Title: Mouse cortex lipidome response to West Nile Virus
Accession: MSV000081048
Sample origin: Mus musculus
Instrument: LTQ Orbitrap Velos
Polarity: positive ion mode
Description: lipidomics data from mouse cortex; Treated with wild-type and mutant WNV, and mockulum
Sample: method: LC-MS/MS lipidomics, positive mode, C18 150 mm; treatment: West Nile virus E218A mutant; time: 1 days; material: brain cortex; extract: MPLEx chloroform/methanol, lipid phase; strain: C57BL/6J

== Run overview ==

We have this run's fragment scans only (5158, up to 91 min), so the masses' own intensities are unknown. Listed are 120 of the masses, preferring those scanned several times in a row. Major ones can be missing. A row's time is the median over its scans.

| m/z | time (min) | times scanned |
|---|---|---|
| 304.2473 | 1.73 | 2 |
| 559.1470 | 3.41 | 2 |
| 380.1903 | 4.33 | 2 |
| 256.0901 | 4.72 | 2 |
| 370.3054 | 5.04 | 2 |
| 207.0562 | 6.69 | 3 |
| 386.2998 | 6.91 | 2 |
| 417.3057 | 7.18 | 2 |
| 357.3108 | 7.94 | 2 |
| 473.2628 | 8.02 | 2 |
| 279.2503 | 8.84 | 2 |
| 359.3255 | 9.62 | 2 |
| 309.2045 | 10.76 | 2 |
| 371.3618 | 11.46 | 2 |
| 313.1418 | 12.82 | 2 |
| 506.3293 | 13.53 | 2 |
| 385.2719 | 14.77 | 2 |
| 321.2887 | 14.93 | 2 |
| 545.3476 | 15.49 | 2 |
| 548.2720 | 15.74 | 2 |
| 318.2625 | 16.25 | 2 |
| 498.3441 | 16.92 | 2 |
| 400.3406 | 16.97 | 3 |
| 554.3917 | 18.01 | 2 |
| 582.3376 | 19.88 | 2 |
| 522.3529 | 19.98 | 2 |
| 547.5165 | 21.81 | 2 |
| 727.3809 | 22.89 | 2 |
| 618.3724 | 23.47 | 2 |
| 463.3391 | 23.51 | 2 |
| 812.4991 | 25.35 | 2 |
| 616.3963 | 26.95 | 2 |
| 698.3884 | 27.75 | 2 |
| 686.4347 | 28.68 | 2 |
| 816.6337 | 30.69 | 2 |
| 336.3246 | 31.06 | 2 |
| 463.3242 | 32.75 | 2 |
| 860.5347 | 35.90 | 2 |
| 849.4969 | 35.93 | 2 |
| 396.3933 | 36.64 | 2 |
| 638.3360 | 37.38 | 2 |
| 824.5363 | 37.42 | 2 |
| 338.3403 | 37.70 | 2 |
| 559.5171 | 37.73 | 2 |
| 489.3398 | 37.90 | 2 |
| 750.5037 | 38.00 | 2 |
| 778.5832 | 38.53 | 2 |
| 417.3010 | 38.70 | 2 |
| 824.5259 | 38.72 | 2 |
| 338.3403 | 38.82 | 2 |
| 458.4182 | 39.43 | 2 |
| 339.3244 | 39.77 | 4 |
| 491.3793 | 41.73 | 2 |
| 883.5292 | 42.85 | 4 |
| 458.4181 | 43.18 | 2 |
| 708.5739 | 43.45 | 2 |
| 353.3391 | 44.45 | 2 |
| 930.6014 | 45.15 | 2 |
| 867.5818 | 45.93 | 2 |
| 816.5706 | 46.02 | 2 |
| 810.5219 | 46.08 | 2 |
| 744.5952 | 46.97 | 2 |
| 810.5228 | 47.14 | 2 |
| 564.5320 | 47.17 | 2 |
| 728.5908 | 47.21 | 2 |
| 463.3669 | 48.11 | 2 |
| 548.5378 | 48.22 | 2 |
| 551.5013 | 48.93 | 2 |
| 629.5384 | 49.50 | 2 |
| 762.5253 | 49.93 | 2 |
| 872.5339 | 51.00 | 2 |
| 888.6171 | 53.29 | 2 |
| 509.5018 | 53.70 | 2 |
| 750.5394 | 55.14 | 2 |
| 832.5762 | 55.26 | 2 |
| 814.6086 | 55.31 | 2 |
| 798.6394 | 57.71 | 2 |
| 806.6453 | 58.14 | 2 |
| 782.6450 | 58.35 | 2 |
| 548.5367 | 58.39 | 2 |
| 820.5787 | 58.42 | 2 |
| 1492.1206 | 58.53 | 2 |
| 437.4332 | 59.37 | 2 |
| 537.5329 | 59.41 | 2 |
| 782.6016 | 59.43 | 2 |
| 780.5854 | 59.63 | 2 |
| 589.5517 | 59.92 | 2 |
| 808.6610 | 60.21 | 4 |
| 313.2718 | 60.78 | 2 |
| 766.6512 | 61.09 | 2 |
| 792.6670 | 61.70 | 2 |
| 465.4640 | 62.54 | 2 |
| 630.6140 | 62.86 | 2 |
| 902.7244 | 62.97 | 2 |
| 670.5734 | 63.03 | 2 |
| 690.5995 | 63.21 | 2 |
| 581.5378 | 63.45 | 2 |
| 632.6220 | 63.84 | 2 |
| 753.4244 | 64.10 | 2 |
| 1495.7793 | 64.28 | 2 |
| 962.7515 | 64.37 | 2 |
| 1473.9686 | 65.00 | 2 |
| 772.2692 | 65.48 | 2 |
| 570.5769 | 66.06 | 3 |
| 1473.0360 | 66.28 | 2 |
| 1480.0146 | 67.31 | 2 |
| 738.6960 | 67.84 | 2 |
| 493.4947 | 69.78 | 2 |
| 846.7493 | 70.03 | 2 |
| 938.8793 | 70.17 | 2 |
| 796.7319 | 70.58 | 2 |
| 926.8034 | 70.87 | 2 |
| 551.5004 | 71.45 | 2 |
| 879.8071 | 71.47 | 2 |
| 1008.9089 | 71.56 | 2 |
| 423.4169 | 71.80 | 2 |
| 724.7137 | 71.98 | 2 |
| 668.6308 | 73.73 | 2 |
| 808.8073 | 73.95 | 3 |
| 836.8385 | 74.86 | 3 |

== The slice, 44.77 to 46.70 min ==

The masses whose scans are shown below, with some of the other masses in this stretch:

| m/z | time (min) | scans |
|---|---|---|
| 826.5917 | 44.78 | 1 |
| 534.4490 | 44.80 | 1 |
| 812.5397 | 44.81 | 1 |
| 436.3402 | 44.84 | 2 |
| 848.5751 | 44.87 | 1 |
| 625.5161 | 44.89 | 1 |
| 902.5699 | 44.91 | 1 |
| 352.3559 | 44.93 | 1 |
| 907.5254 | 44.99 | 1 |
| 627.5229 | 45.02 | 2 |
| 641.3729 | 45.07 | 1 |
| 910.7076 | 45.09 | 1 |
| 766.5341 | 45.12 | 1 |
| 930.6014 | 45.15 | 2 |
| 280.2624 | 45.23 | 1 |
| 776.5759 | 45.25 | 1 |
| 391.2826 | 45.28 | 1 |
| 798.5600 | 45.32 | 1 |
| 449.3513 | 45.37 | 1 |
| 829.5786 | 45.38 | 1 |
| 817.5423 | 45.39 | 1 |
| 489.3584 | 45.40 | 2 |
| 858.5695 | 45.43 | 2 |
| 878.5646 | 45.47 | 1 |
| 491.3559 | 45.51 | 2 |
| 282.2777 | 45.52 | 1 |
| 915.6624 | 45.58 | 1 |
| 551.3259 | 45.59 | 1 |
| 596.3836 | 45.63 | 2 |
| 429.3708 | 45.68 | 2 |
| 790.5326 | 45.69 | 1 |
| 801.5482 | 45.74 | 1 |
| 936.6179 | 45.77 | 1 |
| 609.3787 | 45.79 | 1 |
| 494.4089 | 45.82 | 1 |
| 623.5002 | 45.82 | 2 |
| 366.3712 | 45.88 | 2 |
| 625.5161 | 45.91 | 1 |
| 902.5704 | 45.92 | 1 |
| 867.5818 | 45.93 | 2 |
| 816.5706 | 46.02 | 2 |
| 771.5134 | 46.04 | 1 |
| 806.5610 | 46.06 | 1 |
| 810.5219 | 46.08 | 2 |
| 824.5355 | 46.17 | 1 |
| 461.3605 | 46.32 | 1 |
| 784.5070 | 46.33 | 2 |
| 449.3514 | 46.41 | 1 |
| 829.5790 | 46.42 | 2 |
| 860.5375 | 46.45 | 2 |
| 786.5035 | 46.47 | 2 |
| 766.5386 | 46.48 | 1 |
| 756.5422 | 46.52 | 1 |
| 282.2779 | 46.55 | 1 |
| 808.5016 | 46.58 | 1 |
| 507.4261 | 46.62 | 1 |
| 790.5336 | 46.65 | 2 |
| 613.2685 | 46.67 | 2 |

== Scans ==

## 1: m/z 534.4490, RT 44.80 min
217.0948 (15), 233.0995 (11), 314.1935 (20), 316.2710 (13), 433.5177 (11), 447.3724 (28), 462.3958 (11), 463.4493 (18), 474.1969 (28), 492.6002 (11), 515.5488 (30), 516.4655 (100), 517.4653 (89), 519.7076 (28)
Ion formula probably C33H60NO4+. This scan alone may not settle the call.

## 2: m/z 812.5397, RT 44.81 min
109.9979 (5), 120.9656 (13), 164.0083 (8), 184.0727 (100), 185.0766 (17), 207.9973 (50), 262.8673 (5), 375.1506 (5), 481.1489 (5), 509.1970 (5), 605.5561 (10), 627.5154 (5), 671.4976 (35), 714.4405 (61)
Tentatively the lipid PC 36:5;O2 (C44H78NO10P, [M+H]+). This scan alone may not settle the call.
Assigned peaks: m/z 184.0727 C5H15NO4P+; m/z 627.5154 C37H71O7+ loss of C7H8NO3P; m/z 671.4976 C38H72O7P+ loss of C6H7NO3

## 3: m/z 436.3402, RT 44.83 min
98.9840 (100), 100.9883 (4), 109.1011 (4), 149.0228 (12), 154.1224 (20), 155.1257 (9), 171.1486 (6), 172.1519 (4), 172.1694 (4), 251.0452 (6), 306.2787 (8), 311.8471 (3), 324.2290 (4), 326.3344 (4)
Ion formula probably C26H46NO4+. This scan alone may not settle the call. Much of the strong signal is not assigned to this ion.

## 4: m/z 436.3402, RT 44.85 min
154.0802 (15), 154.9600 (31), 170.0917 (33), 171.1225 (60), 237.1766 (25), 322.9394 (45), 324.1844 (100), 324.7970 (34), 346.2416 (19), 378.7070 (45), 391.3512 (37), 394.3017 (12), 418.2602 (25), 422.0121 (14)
Ion formula probably C26H46NO4+. This scan alone may not settle the call. Much of the strong signal is not assigned to this ion.

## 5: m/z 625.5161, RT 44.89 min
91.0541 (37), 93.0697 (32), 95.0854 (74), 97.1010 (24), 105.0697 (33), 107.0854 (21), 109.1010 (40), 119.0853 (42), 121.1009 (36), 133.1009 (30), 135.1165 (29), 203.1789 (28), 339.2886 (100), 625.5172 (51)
C41H69O4+; most likely C41H70O5 as [M+H-H2O]+. No structure assigned. Likely class: Glycerolipids.
Assigned peaks: m/z 91.0541 C7H7+; m/z 93.0697 C7H9+; m/z 95.0854 C7H11+; m/z 97.1010 C7H13+; m/z 105.0697 C8H9+; m/z 107.0854 C8H11+; m/z 109.1010 C8H13+; m/z 119.0853 C9H11+; m/z 121.1009 C9H13+; m/z 133.1009 C10H13+; m/z 135.1165 C10H15+; m/z 203.1789 C15H23+; m/z 339.2886 C21H39O3+; m/z 625.5172 C41H69O4+ precursor

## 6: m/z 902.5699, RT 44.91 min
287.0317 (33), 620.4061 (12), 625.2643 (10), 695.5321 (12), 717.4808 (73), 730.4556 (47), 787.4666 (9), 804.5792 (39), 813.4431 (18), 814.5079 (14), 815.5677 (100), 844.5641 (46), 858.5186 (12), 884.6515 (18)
The ion is C47H85NO13P+. Another ion of the same compound would help confirm this.
Assigned peaks: m/z 620.4061 C35H59NO6P+; m/z 815.5677 C44H82NO10P+•; m/z 844.5641 C45H83NO11P+ loss of C2H2O2

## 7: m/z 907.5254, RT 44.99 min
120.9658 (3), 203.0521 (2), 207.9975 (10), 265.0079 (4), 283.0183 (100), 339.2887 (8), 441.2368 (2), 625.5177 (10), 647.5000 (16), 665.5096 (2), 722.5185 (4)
C47H81NaO13P+; most likely C47H81O13P as [M+Na]+. No structure assigned. Likely class: Glycerophospholipids.
Assigned peaks: m/z 265.0079 C6H11NaO8P+; m/z 283.0183 C6H13NaO9P+; m/z 339.2887 C21H39O3+

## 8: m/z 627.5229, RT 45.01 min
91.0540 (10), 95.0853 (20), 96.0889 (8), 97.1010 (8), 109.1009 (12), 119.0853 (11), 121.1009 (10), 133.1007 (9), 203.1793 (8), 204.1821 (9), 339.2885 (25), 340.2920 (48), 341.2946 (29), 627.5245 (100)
By mass alone: 133.1007 C10H13+, 121.1009 C9H13+, 119.0853 C9H11+, 109.1009 C8H13+, 97.1010 C7H13+, 95.0853 C7H11+, 91.0540 C7H7+. Possible markers: 91.0540 (benzyl or tropylium).

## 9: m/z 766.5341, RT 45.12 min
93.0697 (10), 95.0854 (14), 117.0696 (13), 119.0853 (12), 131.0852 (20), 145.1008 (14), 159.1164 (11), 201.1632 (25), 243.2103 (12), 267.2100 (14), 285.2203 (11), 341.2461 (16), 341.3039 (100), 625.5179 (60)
The ion is C43H77NO8P+. Likely class: Glycerophospholipids.
Assigned peaks: m/z 93.0697 C7H9+; m/z 95.0854 C7H11+; m/z 117.0696 C9H9+; m/z 119.0853 C9H11+; m/z 131.0852 C10H11+; m/z 145.1008 C11H13+; m/z 159.1164 C12H15+; m/z 201.1632 C15H21+; m/z 243.2103 C18H27+; m/z 267.2100 C20H27+; m/z 285.2203 C20H29O+; m/z 341.3039 C21H41O3+; m/z 625.5179 C41H69O4+ loss of C2H8NO4P

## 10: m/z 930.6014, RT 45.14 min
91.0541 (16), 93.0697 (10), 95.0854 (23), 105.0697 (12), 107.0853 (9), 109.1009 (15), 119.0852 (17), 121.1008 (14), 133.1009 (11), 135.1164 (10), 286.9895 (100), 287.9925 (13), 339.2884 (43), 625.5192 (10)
Tentatively the lipid PI 40:5 (C49H85O13P, [M+NH4]+).
Assigned peaks: m/z 91.0541 C7H7+; m/z 93.0697 C7H9+; m/z 95.0854 C7H11+; m/z 105.0697 C8H9+; m/z 107.0853 C8H11+; m/z 109.1009 C8H13+; m/z 119.0852 C9H11+; m/z 121.1008 C9H13+; m/z 133.1009 C10H13+; m/z 135.1164 C10H15+; m/z 339.2884 C21H39O3+; m/z 625.5192 C41H69O4+

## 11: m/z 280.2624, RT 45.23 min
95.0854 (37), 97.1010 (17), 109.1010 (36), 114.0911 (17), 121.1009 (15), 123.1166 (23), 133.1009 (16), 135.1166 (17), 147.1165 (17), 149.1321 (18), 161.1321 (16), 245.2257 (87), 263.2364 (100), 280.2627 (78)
C18H34NO+; most likely C18H33NO as [M+H]+. No structure assigned. Likely class: Fatty Acyls.
Assigned peaks: m/z 95.0854 C7H11+ loss of C11H23NO; m/z 97.1010 C7H13+ loss of C11H21NO; m/z 109.1010 C8H13+ loss of C10H21NO; m/z 114.0911 C6H12NO+ loss of C12H22; m/z 121.1009 C9H13+ loss of C9H21NO; m/z 123.1166 C9H15+ loss of C9H19NO; m/z 133.1009 C10H13+; m/z 135.1166 C10H15+ loss of C8H19NO; m/z 147.1165 C11H15+; m/z 149.1321 C11H17+ loss of C7H17NO; m/z 245.2257 C18H29+ loss of H2O + NH3; m/z 263.2364 C18H31O+ loss of NH3; m/z 280.2627 C18H34NO+ precursor

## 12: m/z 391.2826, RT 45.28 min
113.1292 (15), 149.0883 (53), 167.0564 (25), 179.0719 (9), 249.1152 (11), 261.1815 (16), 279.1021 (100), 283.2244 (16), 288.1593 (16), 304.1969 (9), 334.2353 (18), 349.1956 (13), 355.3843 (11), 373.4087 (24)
Ion formula probably C24H39O4+. This scan alone may not settle the call. Much of the strong signal is not assigned to this ion.

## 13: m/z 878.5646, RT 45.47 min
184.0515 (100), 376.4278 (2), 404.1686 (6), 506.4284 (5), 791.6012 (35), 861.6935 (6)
Tentatively the lipid PC 44:12 (C52H80NO8P, [M+H]+).

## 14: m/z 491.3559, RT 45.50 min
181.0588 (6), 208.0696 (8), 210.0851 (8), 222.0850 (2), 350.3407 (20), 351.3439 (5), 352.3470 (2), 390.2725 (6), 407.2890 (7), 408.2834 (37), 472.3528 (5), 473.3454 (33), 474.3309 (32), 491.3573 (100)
Losses from the precursor: NH3 to 474.3309, H2O to 473.3454. Tentative formulas, best first: C25H48N4NaO4+ 0.25.

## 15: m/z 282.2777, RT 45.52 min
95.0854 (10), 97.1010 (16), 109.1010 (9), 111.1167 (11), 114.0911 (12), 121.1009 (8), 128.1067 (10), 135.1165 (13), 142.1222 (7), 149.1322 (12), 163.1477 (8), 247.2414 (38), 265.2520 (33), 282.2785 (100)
Tentatively the lipid FA 18:1 amide (C18H35NO, [M+H]+).
Assigned peaks: m/z 95.0854 C7H11+ loss of C11H25NO; m/z 97.1010 C7H13+ loss of C11H23NO; m/z 109.1010 C8H13+ loss of C10H23NO; m/z 111.1167 C8H15+ loss of C10H21NO; m/z 114.0911 C6H12NO+ loss of C12H24; m/z 121.1009 C9H13+; m/z 128.1067 C7H14NO+ loss of C11H22; m/z 135.1165 C10H15+; m/z 142.1222 C8H16NO+ loss of C10H20; m/z 149.1322 C11H17+; m/z 247.2414 C18H31+ loss of H2O + NH3; m/z 265.2520 C18H33O+ loss of NH3; m/z 282.2785 C18H36NO+ precursor

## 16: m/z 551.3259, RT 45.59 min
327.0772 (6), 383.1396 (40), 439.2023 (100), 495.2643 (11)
[M+H]+ of C34H47O4P; best candidate, uncertain: bis(2,4-ditert-butylphenyl) phenyl phosphate, CC(C)(C)c1ccc(OP(=O)(Oc2ccccc2)Oc2ccc(C(C)(C)C)cc2C(C)(C)C)c(C(C)(C)C)c1.
Structure candidates for C34H47O4P [M+H]+, most likely first: 55% bis(2,4-ditert-butylphenyl) phenyl phosphate, CC(C)(C)c1ccc(OP(=O)(Oc2ccccc2)Oc2ccc(C(C)(C)C)cc2C(C)(C)C)c(C(C)(C)C)c1; 45% other
Assigned peaks: m/z 327.0772 C18H16O4P+; m/z 383.1396 C22H24O4P+ loss of C12H24; m/z 439.2023 C26H32O4P+ loss of C8H16; m/z 495.2643 C30H40O4P+ loss of C4H8

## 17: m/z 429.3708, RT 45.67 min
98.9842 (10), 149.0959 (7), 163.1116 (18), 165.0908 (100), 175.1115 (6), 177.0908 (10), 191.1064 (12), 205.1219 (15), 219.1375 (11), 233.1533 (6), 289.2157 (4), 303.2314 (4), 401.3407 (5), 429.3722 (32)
The ion is C29H49O2+. Likely class: Prenol lipids.
Assigned peaks: m/z 149.0959 C10H13O+; m/z 163.1116 C11H15O+; m/z 165.0908 C10H13O2+; m/z 175.1115 C12H15O+; m/z 177.0908 C11H13O2+; m/z 191.1064 C12H15O2+; m/z 205.1219 C13H17O2+; m/z 219.1375 C14H19O2+; m/z 233.1533 C15H21O2+ loss of C14H28; m/z 303.2314 C20H31O2+ loss of C9H18; m/z 401.3407 C27H45O2+ loss of C2H4; m/z 429.3722 C29H49O2+ precursor

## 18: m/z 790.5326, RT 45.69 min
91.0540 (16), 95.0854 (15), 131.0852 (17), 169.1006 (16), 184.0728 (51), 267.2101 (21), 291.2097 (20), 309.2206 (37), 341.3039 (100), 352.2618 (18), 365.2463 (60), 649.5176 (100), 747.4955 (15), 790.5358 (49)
Ion formula probably C45H77NO8P+.
Assigned peaks: m/z 91.0540 C7H7+; m/z 95.0854 C7H11+; m/z 131.0852 C10H11+; m/z 169.1006 C13H13+; m/z 184.0728 C5H15NO4P+; m/z 267.2101 C20H27+; m/z 291.2097 C22H27+; m/z 309.2206 C22H29O+; m/z 341.3039 C21H41O3+; m/z 649.5176 C43H69O4+ loss of C2H8NO4P; m/z 747.4955 C43H72O8P+ loss of C2H5N; m/z 790.5358 C45H77NO8P+ precursor

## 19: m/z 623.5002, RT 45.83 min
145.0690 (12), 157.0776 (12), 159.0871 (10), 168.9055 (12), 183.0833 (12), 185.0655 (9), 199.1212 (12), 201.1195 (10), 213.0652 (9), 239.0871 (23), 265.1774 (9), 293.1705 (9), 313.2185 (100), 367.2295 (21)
The ion is C41H67O4+. This scan alone may not settle the call.

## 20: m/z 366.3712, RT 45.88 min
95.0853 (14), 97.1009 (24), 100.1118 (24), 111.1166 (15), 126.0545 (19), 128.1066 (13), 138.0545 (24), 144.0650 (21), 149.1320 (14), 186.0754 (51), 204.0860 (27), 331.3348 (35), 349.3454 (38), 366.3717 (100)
Ion formula probably C24H48NO+.
Assigned peaks: m/z 95.0853 C7H11+; m/z 97.1009 C7H13+; m/z 100.1118 C6H14N+; m/z 111.1166 C8H15+; m/z 128.1066 C7H14NO+; m/z 149.1320 C11H17+; m/z 331.3348 C24H43+ loss of H2O + NH3; m/z 349.3454 C24H45O+ loss of NH3; m/z 366.3717 C24H48NO+ precursor

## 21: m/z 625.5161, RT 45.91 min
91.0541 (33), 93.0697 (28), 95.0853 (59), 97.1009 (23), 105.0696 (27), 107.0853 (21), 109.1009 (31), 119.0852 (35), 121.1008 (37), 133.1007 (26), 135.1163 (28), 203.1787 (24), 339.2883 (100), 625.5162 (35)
C41H69O4+; most likely C41H70O5 as [M+H-H2O]+. No structure assigned. Likely class: Glycerolipids.
Assigned peaks: m/z 91.0541 C7H7+; m/z 93.0697 C7H9+; m/z 95.0853 C7H11+; m/z 97.1009 C7H13+; m/z 105.0696 C8H9+; m/z 107.0853 C8H11+; m/z 109.1009 C8H13+; m/z 119.0852 C9H11+; m/z 121.1008 C9H13+; m/z 133.1007 C10H13+; m/z 135.1163 C10H15+; m/z 203.1787 C15H23+; m/z 339.2883 C21H39O3+; m/z 625.5162 C41H69O4+ precursor

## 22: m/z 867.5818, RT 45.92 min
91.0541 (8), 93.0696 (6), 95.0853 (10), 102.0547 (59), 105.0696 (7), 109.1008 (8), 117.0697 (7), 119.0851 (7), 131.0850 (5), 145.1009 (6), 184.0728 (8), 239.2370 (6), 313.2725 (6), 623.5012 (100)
Likely the lipid PS 41:6 (C47H80NO10P, [M+NH4]+).
Assigned peaks: m/z 91.0541 C7H7+; m/z 93.0696 C7H9+; m/z 95.0853 C7H11+; m/z 102.0547 C4H8NO2+; m/z 105.0696 C8H9+; m/z 109.1008 C8H13+; m/z 117.0697 C9H9+; m/z 119.0851 C9H11+; m/z 131.0850 C10H11+; m/z 145.1009 C11H13+; m/z 184.0728 C5H15NO4P+; m/z 239.2370 C16H31O+; m/z 313.2725 C19H37O3+

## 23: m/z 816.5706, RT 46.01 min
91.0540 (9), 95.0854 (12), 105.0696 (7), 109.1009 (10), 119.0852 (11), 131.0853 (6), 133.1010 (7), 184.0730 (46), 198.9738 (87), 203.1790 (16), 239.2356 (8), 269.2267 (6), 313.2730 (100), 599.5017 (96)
By mass alone: 133.1010 C10H13+, 131.0853 C10H11+, 119.0852 C9H11+, 109.1009 C8H13+, 105.0696 C8H9+, 95.0854 C7H11+, 91.0540 C7H7+.

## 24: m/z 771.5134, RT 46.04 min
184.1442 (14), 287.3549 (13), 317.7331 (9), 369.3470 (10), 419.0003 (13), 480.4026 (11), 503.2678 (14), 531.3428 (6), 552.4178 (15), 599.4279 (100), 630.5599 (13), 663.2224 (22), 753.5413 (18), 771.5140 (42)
Ion formula probably C42H76O10P+. This scan alone may not settle the call.

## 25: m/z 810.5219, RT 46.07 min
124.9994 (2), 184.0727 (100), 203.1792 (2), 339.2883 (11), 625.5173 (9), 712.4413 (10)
C44H77NO10P+; most likely C44H76NO10P as [M+H]+. No structure assigned. Likely class: Glycerophospholipids.
Assigned peaks: m/z 184.0727 C5H15NO4P+; m/z 339.2883 C21H39O3+; m/z 712.4413 C42H65O7P+•

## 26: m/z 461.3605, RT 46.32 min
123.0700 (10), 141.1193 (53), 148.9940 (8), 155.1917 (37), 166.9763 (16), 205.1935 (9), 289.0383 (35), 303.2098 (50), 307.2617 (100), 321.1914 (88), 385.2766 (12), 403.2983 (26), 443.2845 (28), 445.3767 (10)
Ion formula probably C29H49O4+.

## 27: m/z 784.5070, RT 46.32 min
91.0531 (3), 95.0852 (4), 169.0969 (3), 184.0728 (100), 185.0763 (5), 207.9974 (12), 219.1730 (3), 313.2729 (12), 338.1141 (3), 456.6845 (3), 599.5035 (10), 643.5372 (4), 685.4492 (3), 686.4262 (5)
C42H75NO10P+; most likely C42H74NO10P as [M+H]+. No structure assigned.
Assigned peaks: m/z 95.0852 C7H11+; m/z 184.0728 C5H15NO4P+; m/z 313.2729 C19H37O3+; m/z 599.5035 C39H67O4+ loss of C3H8NO6P

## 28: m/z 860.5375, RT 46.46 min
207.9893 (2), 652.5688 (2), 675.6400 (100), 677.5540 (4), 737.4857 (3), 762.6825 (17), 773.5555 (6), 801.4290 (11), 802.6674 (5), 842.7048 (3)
The ion is C48H79NO10P+. This scan alone may not settle the call. Much of the strong signal is not assigned to this ion.

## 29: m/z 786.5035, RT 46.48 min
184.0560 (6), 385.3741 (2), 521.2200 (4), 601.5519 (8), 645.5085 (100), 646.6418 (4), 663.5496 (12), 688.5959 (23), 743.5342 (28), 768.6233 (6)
The ion is C45H73NO8P+. This scan alone may not settle the call.

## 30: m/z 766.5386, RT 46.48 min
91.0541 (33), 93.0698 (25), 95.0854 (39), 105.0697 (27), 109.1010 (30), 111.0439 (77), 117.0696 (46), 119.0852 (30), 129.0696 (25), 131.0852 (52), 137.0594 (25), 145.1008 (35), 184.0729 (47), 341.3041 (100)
By mass alone: 145.1008 C11H13+, 131.0852 C10H11+, 129.0696 C10H9+, 119.0852 C9H11+, 117.0696 C9H9+, 111.0439 C6H7O2+, 109.1010 C8H13+, 105.0697 C8H9+, 95.0854 C7H11+, 93.0698 C7H9+, 91.0541 C7H7+. Possible markers: 91.0541 (benzyl or tropylium).

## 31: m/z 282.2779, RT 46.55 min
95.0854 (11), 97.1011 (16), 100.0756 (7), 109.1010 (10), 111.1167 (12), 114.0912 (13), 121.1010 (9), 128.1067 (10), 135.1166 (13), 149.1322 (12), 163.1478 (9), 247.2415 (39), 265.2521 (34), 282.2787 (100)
Tentatively the lipid FA 18:1 amide (C18H35NO, [M+H]+).
Assigned peaks: m/z 95.0854 C7H11+ loss of C11H25NO; m/z 97.1011 C7H13+ loss of C11H23NO; m/z 100.0756 C5H10NO+ loss of C13H26; m/z 109.1010 C8H13+ loss of C10H23NO; m/z 111.1167 C8H15+ loss of C10H21NO; m/z 114.0912 C6H12NO+ loss of C12H24; m/z 121.1010 C9H13+; m/z 128.1067 C7H14NO+ loss of C11H22; m/z 135.1166 C10H15+; m/z 149.1322 C11H17+; m/z 247.2415 C18H31+ loss of H2O + NH3; m/z 265.2521 C18H33O+ loss of NH3; m/z 282.2787 C18H36NO+ precursor

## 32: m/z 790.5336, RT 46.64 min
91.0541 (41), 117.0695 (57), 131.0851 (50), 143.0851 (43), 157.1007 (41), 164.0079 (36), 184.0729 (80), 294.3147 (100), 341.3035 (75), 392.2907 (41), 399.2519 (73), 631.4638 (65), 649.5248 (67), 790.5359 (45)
Ion formula probably C45H77NO8P+. Likely class: Glycerophospholipids.
Assigned peaks: m/z 91.0541 C7H7+; m/z 117.0695 C9H9+; m/z 131.0851 C10H11+; m/z 143.0851 C11H11+; m/z 157.1007 C12H13+; m/z 184.0729 C5H15NO4P+; m/z 294.3147 C20H40N+; m/z 341.3035 C21H41O3+; m/z 392.2907 C20H43NO4P+; m/z 790.5359 C45H77NO8P+ precursor

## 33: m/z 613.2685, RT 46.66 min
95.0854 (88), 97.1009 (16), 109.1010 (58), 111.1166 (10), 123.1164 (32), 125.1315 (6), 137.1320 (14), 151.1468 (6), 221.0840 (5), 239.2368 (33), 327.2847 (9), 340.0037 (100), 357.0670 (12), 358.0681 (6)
By mass alone: 137.1320 C10H17+, 125.1315 C9H17+, 123.1164 C9H15+, 111.1166 C8H15+, 109.1010 C8H13+, 97.1009 C7H13+, 95.0854 C7H11+.

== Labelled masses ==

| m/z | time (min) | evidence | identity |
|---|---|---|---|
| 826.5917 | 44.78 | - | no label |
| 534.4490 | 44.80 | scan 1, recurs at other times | tentatively C33H60NO4+ (perhaps background, or a peak's tail) |
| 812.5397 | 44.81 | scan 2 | tentatively PC 36:5;O2, C44H78NO10P [M+H]+ |
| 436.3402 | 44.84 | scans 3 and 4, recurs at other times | tentatively C26H46NO4+ (the spectrum may be mixed) (perhaps background, or a peak's tail) |
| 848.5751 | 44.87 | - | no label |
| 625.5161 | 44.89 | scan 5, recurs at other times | probably C41H70O5 [M+H-H2O]+ (perhaps background, or a peak's tail) |
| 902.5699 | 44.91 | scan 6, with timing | probably [M+NH4]+ of the molecule that gives 907.5254 (C47H81O13P) |
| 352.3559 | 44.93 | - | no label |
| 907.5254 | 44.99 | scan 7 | probably C47H81O13P [M+Na]+ |
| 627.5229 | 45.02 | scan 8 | no label |
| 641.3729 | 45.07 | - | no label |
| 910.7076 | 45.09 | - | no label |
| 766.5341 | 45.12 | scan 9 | C43H77NO8P+ |
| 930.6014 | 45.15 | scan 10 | tentatively PI 40:5, C49H85O13P [M+NH4]+ |
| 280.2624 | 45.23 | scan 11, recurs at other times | probably C18H33NO [M+H]+ (perhaps background, or a peak's tail) |
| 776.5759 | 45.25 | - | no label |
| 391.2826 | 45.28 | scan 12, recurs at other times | tentatively C24H39O4+ (the spectrum may be mixed) (perhaps background, or a peak's tail) |
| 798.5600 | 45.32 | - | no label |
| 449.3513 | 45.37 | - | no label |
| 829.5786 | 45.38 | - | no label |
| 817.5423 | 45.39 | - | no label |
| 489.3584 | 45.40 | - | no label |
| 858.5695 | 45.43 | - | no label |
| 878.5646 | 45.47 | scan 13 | tentatively PC 44:12, C52H80NO8P [M+H]+ |
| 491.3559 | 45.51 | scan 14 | no label |
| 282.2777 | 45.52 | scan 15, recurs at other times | tentatively FA 18:1 amide, C18H35NO [M+H]+, usually a lab contaminant (perhaps background, or a peak's tail) |
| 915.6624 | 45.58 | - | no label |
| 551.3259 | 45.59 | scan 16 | tentatively bis(2,4-ditert-butylphenyl) phenyl phosphate, C34H47O4P [M+H]+, usually a lab contaminant |
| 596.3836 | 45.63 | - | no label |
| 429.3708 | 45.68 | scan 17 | C29H49O2+ |
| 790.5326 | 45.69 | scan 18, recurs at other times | tentatively C45H77NO8P+ (perhaps background, or a peak's tail) |
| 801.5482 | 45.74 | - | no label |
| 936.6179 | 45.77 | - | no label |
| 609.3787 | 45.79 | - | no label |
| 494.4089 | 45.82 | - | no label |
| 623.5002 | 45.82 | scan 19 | probably C41H67O4+ |
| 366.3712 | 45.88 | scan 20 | tentatively C24H48NO+ |
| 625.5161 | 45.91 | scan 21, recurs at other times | probably C41H70O5 [M+H-H2O]+ (perhaps background, or a peak's tail) |
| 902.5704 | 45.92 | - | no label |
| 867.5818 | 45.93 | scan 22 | likely PS 41:6, C47H80NO10P [M+NH4]+ |
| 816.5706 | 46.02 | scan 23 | no label |
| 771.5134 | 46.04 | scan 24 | tentatively C42H76O10P+ |
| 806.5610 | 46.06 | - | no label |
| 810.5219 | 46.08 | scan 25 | probably C44H76NO10P [M+H]+ |
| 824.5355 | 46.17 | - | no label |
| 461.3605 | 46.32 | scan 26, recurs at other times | tentatively C29H49O4+ (perhaps background, or a peak's tail) |
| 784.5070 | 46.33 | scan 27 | probably C42H74NO10P [M+H]+ |
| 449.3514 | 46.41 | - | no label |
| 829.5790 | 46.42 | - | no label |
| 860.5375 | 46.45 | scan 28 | probably C48H79NO10P+ (the spectrum may be mixed) |
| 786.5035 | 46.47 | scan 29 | probably C45H73NO8P+ |
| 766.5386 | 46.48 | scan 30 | no label |
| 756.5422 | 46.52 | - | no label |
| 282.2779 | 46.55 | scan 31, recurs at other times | tentatively FA 18:1 amide, C18H35NO [M+H]+, usually a lab contaminant (perhaps background, or a peak's tail) |
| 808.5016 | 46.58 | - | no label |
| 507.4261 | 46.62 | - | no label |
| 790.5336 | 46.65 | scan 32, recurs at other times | tentatively C45H77NO8P+ (perhaps background, or a peak's tail) |
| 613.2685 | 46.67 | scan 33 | no label |

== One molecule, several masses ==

- At 44.99 min, 2 masses probably come from one molecule, C47H81O13P: 907.5254 [M+Na]+ and 902.5699 [M+NH4]+.